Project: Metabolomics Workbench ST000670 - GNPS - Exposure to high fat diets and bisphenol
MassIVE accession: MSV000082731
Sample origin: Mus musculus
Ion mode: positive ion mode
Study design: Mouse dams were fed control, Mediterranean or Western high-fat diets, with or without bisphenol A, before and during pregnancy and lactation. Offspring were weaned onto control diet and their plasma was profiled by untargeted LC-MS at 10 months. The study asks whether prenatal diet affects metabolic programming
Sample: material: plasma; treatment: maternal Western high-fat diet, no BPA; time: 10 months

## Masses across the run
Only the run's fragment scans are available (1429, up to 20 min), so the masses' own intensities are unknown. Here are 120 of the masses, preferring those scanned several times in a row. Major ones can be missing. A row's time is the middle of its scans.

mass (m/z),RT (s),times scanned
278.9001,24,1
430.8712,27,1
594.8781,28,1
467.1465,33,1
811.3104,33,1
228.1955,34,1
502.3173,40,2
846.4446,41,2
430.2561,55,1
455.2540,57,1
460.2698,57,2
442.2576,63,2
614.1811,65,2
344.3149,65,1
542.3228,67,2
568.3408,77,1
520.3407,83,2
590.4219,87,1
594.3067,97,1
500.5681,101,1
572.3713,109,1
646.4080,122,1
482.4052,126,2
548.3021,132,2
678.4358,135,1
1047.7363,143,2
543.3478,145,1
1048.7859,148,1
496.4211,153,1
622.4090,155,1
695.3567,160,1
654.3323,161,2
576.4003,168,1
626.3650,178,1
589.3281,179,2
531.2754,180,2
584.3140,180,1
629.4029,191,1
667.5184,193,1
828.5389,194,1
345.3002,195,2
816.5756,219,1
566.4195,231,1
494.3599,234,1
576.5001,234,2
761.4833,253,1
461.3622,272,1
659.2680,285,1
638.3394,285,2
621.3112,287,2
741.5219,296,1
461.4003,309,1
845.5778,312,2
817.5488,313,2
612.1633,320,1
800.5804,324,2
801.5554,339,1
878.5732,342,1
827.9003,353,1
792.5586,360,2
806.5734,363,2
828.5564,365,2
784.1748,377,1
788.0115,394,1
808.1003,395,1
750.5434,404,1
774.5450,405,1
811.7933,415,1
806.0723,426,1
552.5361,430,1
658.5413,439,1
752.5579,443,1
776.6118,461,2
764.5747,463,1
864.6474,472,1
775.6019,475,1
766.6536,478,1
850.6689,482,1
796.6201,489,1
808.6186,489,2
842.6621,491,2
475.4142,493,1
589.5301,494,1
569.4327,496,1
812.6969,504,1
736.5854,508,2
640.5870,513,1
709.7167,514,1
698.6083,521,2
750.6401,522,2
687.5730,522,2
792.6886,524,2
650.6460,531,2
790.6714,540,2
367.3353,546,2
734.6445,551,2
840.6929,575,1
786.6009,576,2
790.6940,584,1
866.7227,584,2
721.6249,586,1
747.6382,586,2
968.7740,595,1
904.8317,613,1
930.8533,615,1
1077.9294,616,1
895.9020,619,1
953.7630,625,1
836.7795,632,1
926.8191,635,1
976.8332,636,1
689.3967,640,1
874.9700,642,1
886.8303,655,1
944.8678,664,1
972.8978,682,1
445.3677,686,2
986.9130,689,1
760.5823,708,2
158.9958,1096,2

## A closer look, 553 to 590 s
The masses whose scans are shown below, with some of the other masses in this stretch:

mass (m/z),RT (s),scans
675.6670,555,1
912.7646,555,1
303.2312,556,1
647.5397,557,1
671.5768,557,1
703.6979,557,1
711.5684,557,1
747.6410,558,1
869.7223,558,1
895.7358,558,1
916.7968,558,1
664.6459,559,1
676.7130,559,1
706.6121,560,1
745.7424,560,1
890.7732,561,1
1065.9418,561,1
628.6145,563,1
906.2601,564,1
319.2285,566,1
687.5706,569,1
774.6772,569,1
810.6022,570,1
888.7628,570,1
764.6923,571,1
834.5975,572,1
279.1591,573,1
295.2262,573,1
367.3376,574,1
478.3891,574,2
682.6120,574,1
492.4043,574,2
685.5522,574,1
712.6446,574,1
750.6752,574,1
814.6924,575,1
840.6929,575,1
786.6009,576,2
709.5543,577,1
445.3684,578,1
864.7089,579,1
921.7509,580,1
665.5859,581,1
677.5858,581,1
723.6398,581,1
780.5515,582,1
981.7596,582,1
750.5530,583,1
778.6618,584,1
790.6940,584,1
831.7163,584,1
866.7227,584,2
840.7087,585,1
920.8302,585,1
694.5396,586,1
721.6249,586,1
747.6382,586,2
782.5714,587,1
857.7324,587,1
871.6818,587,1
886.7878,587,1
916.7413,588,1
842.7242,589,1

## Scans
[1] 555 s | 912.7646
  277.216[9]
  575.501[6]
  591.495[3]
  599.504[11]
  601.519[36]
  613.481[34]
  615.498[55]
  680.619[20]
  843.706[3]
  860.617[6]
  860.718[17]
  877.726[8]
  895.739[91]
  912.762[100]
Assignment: Ion formula C57H102NO7+; adduct and structure open. Estimated probability 1.00. Likely class: Glycerolipids.
Peak assignments:
  m/z 912.762 C57H102NO7+ precursor
  m/z 895.739 C57H99O7+ loss of NH3
  m/z 877.726 C57H97O6+ loss of H2O + NH3
  m/z 860.718 C56H94NO5+
  m/z 680.619 C42H82NO5+
  m/z 615.498 C39H67O5+
  m/z 613.481 C39H65O5+
  m/z 601.519 C39H69O4+
  m/z 599.504 C39H67O4+
  m/z 575.501 C37H67O4+
  m/z 277.216 C18H29O2+

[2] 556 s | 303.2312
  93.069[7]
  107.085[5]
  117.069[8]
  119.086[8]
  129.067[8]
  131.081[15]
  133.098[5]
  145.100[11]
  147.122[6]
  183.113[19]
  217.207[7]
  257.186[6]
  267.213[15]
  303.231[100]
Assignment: Tentative composition C20H31O2+.

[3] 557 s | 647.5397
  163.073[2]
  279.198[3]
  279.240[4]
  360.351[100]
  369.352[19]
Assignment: Tentative composition C44H71O3+. A better scan would help confirm this. Some main peaks are unassigned, so the spectrum may be mixed.

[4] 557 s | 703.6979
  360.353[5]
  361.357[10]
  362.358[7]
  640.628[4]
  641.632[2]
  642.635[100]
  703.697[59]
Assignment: Tentative formulas, best first: C47H91O3+ 0.37. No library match.

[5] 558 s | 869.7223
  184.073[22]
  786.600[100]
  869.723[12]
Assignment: Tentative composition C53H98NaO7+. This ion alone may not settle the call. Some main peaks are unassigned, so the spectrum may be mixed.

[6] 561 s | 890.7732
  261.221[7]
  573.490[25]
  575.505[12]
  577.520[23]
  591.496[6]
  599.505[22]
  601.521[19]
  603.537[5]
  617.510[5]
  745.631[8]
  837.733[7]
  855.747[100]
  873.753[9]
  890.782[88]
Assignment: Tentative composition C55H102NO7+. What was isolated is the M+2 isotope of that ion. Estimated probability 0.71.

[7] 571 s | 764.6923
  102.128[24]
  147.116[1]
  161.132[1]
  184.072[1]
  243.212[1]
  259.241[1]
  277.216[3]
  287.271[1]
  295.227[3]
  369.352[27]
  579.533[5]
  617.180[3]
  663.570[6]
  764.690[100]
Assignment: Tentative composition C51H90NO3+. Estimated probability 0.53.
Peak assignments:
  m/z 764.690 C51H90NO3+ precursor
  m/z 663.570 C45H75O3+
  m/z 369.352 C27H45+
  m/z 295.227 C18H31O3+
  m/z 277.216 C18H29O2+

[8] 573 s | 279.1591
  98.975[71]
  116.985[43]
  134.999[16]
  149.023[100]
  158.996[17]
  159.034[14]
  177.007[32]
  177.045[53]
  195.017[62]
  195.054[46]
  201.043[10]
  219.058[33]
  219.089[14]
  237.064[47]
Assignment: C16H23O4+; most likely C16H22O4 as [M+H]+. No structure assigned. Some main peaks are unassigned, so the spectrum may be mixed.

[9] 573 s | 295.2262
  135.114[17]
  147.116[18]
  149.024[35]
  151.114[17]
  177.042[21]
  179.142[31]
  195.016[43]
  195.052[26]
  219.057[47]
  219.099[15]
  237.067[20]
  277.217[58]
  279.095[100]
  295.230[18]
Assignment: C18H31O3+; most likely C18H30O3 as [M+H]+. No structure assigned. Some main peaks are unassigned, so the spectrum may be mixed.

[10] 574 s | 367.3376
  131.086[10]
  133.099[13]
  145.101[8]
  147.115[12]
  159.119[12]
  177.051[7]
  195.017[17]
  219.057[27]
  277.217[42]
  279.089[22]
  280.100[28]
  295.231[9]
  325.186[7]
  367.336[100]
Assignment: Small ions: 145.101 C11H13+, 131.086 C10H11+. No confident formula. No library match.

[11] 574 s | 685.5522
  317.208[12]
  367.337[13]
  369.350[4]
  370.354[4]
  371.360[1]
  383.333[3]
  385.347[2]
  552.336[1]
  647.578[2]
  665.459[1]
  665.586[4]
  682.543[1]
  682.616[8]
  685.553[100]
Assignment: C45H74NaO3+; most likely C45H74O3 as [M+Na]+. No structure assigned. Estimated probability 0.76. Likely class: Steroids and steroid derivatives. A better scan would help confirm this.
Peak assignments:
  m/z 685.553 C45H74NaO3+ precursor
  m/z 385.347 C27H45O+
  m/z 383.333 C27H43O+
  m/z 367.337 C27H43+
  m/z 317.208 C18H30NaO3+

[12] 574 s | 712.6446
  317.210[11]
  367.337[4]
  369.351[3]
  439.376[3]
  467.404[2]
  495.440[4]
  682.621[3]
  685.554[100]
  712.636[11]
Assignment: Tentative composition C43H86NO6+. A better scan would help confirm this. Some main peaks are unassigned, so the spectrum may be mixed.

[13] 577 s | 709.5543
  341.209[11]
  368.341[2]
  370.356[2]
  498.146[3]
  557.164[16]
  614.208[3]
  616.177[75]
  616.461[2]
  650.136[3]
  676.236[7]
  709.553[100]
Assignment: Tentative composition C47H74NaO3+. A better scan would help confirm this.

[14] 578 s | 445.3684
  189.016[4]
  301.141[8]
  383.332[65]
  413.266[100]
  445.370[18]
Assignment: Tentative composition C29H49O3+. A better scan would help confirm this. Some main peaks are unassigned, so the spectrum may be mixed.

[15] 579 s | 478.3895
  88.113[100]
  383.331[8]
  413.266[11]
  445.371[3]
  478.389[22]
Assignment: Tentative composition C29H52NO4+. A better scan would help confirm this.

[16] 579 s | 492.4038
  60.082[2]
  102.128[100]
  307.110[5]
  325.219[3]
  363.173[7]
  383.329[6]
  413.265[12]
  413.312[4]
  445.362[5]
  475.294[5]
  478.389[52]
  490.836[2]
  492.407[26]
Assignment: Tentative composition C30H54NO4+. Estimated probability 0.50.
Peak assignments:
  m/z 492.407 C30H54NO4+ precursor
  m/z 478.389 C29H52NO4+ loss of CH2
  m/z 383.329 C27H43O+
  m/z 102.128 C6H16N+

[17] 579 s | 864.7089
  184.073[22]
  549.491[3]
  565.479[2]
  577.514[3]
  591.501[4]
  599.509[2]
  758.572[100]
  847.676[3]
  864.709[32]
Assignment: Tentative composition C55H94NO6+. A better scan would help confirm this. Some main peaks are unassigned, so the spectrum may be mixed.

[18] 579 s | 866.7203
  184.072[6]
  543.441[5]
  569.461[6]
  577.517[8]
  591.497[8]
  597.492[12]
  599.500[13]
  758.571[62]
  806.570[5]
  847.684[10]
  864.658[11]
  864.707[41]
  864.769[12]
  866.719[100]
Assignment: Tentative composition C55H96NO6+.

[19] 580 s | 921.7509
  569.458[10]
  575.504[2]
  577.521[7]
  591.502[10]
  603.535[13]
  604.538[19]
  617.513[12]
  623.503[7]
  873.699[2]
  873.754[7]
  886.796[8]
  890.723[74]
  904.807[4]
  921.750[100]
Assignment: Tentative composition C57H102NaO7+. This ion alone may not settle the call.

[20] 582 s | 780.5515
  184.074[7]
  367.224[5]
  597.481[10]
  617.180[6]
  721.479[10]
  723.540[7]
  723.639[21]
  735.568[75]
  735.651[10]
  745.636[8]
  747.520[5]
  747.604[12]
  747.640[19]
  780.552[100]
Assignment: Tentative composition C42H80NNaO8P+.

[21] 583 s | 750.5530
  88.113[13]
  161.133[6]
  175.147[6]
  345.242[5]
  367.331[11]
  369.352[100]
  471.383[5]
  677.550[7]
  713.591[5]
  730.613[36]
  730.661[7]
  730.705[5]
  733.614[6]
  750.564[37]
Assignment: Small ions: 161.133 C12H17+, 88.113 C5H14N+. No confident formula. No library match.

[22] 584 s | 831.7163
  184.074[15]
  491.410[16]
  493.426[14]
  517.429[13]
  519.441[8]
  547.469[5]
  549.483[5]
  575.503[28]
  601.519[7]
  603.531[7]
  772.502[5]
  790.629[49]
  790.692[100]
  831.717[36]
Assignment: Tentative composition C51H95N2O6+. This ion alone may not settle the call. Estimated probability 0.67.
Peak assignments:
  m/z 831.717 C51H95N2O6+ precursor
  m/z 790.692 C49H92NO6+ loss of C2H3N
  m/z 603.531 C34H71N2O6+
  m/z 575.503 C37H67O4+
  m/z 549.483 C30H65N2O6+
  m/z 547.469 C30H63N2O6+
  m/z 519.441 C33H59O4+
  m/z 493.426 C31H57O4+
  m/z 491.410 C31H55O4+

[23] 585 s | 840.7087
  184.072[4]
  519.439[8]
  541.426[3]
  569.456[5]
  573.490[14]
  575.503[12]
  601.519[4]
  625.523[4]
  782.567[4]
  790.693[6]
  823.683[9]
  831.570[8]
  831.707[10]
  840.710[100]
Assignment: Ion formula C53H94NO6+; adduct and structure open. Estimated probability 0.98. Likely class: Glycerolipids.
Peak assignments:
  m/z 840.710 C53H94NO6+ precursor
  m/z 823.683 C53H91O6+ loss of NH3
  m/z 790.693 C49H92NO6+ loss of C4H2
  m/z 625.523 C41H69O4+
  m/z 601.519 C39H69O4+
  m/z 575.503 C37H67O4+
  m/z 573.490 C37H65O4+
  m/z 569.456 C37H61O4+
  m/z 541.426 C35H57O4+
  m/z 519.439 C33H59O4+

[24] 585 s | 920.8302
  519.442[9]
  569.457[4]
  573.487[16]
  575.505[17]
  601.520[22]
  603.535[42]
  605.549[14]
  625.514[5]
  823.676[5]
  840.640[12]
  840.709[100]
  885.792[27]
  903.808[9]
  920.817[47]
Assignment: Ion formula C57H110NO7+; adduct and structure open.

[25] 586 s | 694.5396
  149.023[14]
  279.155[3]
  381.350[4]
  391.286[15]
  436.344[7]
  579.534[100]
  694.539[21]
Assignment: Ion formula C37H77NO8P+; adduct and structure open. A better scan would help confirm this.

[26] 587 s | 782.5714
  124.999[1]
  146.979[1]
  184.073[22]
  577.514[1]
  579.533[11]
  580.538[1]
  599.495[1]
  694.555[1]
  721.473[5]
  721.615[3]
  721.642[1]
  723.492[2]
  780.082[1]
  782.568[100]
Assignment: Likely the lipid PC 36:4 (C44H80NO8P, [M+H]+). Estimated probability 0.88.
Peak assignments:
  m/z 782.568 C44H81NO8P+ precursor
  m/z 723.492 C41H72O8P+ loss of C3H9N
  m/z 694.555 C41H77NO5P+ loss of C3H4O3
  m/z 579.533 C37H71O4+
  m/z 184.073 C5H15NO4P+

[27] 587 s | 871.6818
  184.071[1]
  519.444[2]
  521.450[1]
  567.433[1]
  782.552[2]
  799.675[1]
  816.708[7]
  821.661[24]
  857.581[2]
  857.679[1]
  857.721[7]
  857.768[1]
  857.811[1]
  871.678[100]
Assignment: Tentative composition C55H92NaO6+.
Peak assignments:
  m/z 871.678 C55H92NaO6+ precursor
  m/z 821.661 C51H90NaO6+ loss of C4H2
  m/z 519.444 C33H59O4+

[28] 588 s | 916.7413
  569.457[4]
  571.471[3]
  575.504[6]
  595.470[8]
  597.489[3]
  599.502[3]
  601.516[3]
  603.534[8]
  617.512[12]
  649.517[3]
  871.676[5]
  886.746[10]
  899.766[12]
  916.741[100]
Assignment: [M+NH4]+ of TG 56:10, C59H94O6 (rule-based lipid annotation).
Peak assignments:
  m/z 916.741 C59H98NO6+ precursor
  m/z 649.517 C43H69O4+
  m/z 617.512 C39H69O5+
  m/z 603.534 C39H71O4+
  m/z 601.516 C39H69O4+
  m/z 599.502 C39H67O4+
  m/z 597.489 C39H65O4+
  m/z 595.470 C39H63O4+
  m/z 575.504 C37H67O4+
  m/z 571.471 C37H63O4+
  m/z 569.457 C37H61O4+

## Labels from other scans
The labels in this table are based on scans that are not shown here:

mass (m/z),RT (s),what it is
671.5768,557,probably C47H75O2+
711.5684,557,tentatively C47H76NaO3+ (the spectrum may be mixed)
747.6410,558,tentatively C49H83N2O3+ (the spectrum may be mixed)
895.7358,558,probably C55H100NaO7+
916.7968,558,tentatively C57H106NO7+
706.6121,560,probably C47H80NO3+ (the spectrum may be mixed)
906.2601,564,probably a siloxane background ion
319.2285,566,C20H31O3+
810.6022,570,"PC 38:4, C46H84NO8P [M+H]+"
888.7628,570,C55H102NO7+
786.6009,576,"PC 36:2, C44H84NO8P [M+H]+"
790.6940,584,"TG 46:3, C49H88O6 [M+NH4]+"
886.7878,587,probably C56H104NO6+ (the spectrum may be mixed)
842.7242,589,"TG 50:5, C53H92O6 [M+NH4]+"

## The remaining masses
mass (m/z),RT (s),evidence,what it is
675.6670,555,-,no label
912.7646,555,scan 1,C57H102NO7+
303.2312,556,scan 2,tentatively C20H31O2+
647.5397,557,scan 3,tentatively C44H71O3+ (the spectrum may be mixed)
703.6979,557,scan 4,no label
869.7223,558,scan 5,tentatively C53H98NaO7+ (the spectrum may be mixed)
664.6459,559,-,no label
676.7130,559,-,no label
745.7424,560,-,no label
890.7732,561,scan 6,perhaps an isotope peak of C55H102NO7+
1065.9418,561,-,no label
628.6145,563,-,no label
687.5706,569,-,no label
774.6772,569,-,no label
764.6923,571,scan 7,tentatively C51H90NO3+
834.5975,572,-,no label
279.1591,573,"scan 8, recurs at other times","probably C16H22O4 [M+H]+ (the spectrum may be mixed) (perhaps background, or a peak's tail)"
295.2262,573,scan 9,probably C18H30O3 [M+H]+ (the spectrum may be mixed)
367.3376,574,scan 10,no label
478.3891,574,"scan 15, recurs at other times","tentatively C29H52NO4+ (perhaps background, or a peak's tail)"
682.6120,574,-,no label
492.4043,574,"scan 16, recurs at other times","tentatively C30H54NO4+ (perhaps background, or a peak's tail)"
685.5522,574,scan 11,probably C45H74O3 [M+Na]+
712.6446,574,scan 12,tentatively C43H86NO6+ (the spectrum may be mixed)
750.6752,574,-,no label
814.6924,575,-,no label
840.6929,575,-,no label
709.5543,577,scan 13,tentatively C47H74NaO3+
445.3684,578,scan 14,tentatively C29H49O3+ (the spectrum may be mixed)
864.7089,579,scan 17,tentatively C55H94NO6+ (the spectrum may be mixed)
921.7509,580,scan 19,tentatively C57H102NaO7+
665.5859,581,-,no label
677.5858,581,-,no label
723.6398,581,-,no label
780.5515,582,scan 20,tentatively C42H80NNaO8P+
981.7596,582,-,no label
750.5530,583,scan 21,no label
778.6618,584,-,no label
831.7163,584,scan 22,tentatively C51H95N2O6+
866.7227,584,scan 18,tentatively C55H96NO6+
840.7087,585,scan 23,C53H94NO6+
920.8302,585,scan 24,probably C57H110NO7+
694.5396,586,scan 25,probably C37H77NO8P+
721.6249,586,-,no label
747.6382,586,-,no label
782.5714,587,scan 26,"likely PC 36:4, C44H80NO8P [M+H]+"
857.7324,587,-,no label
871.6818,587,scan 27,tentatively C55H92NaO6+
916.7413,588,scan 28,"TG 56:10, C59H94O6 [M+NH4]+"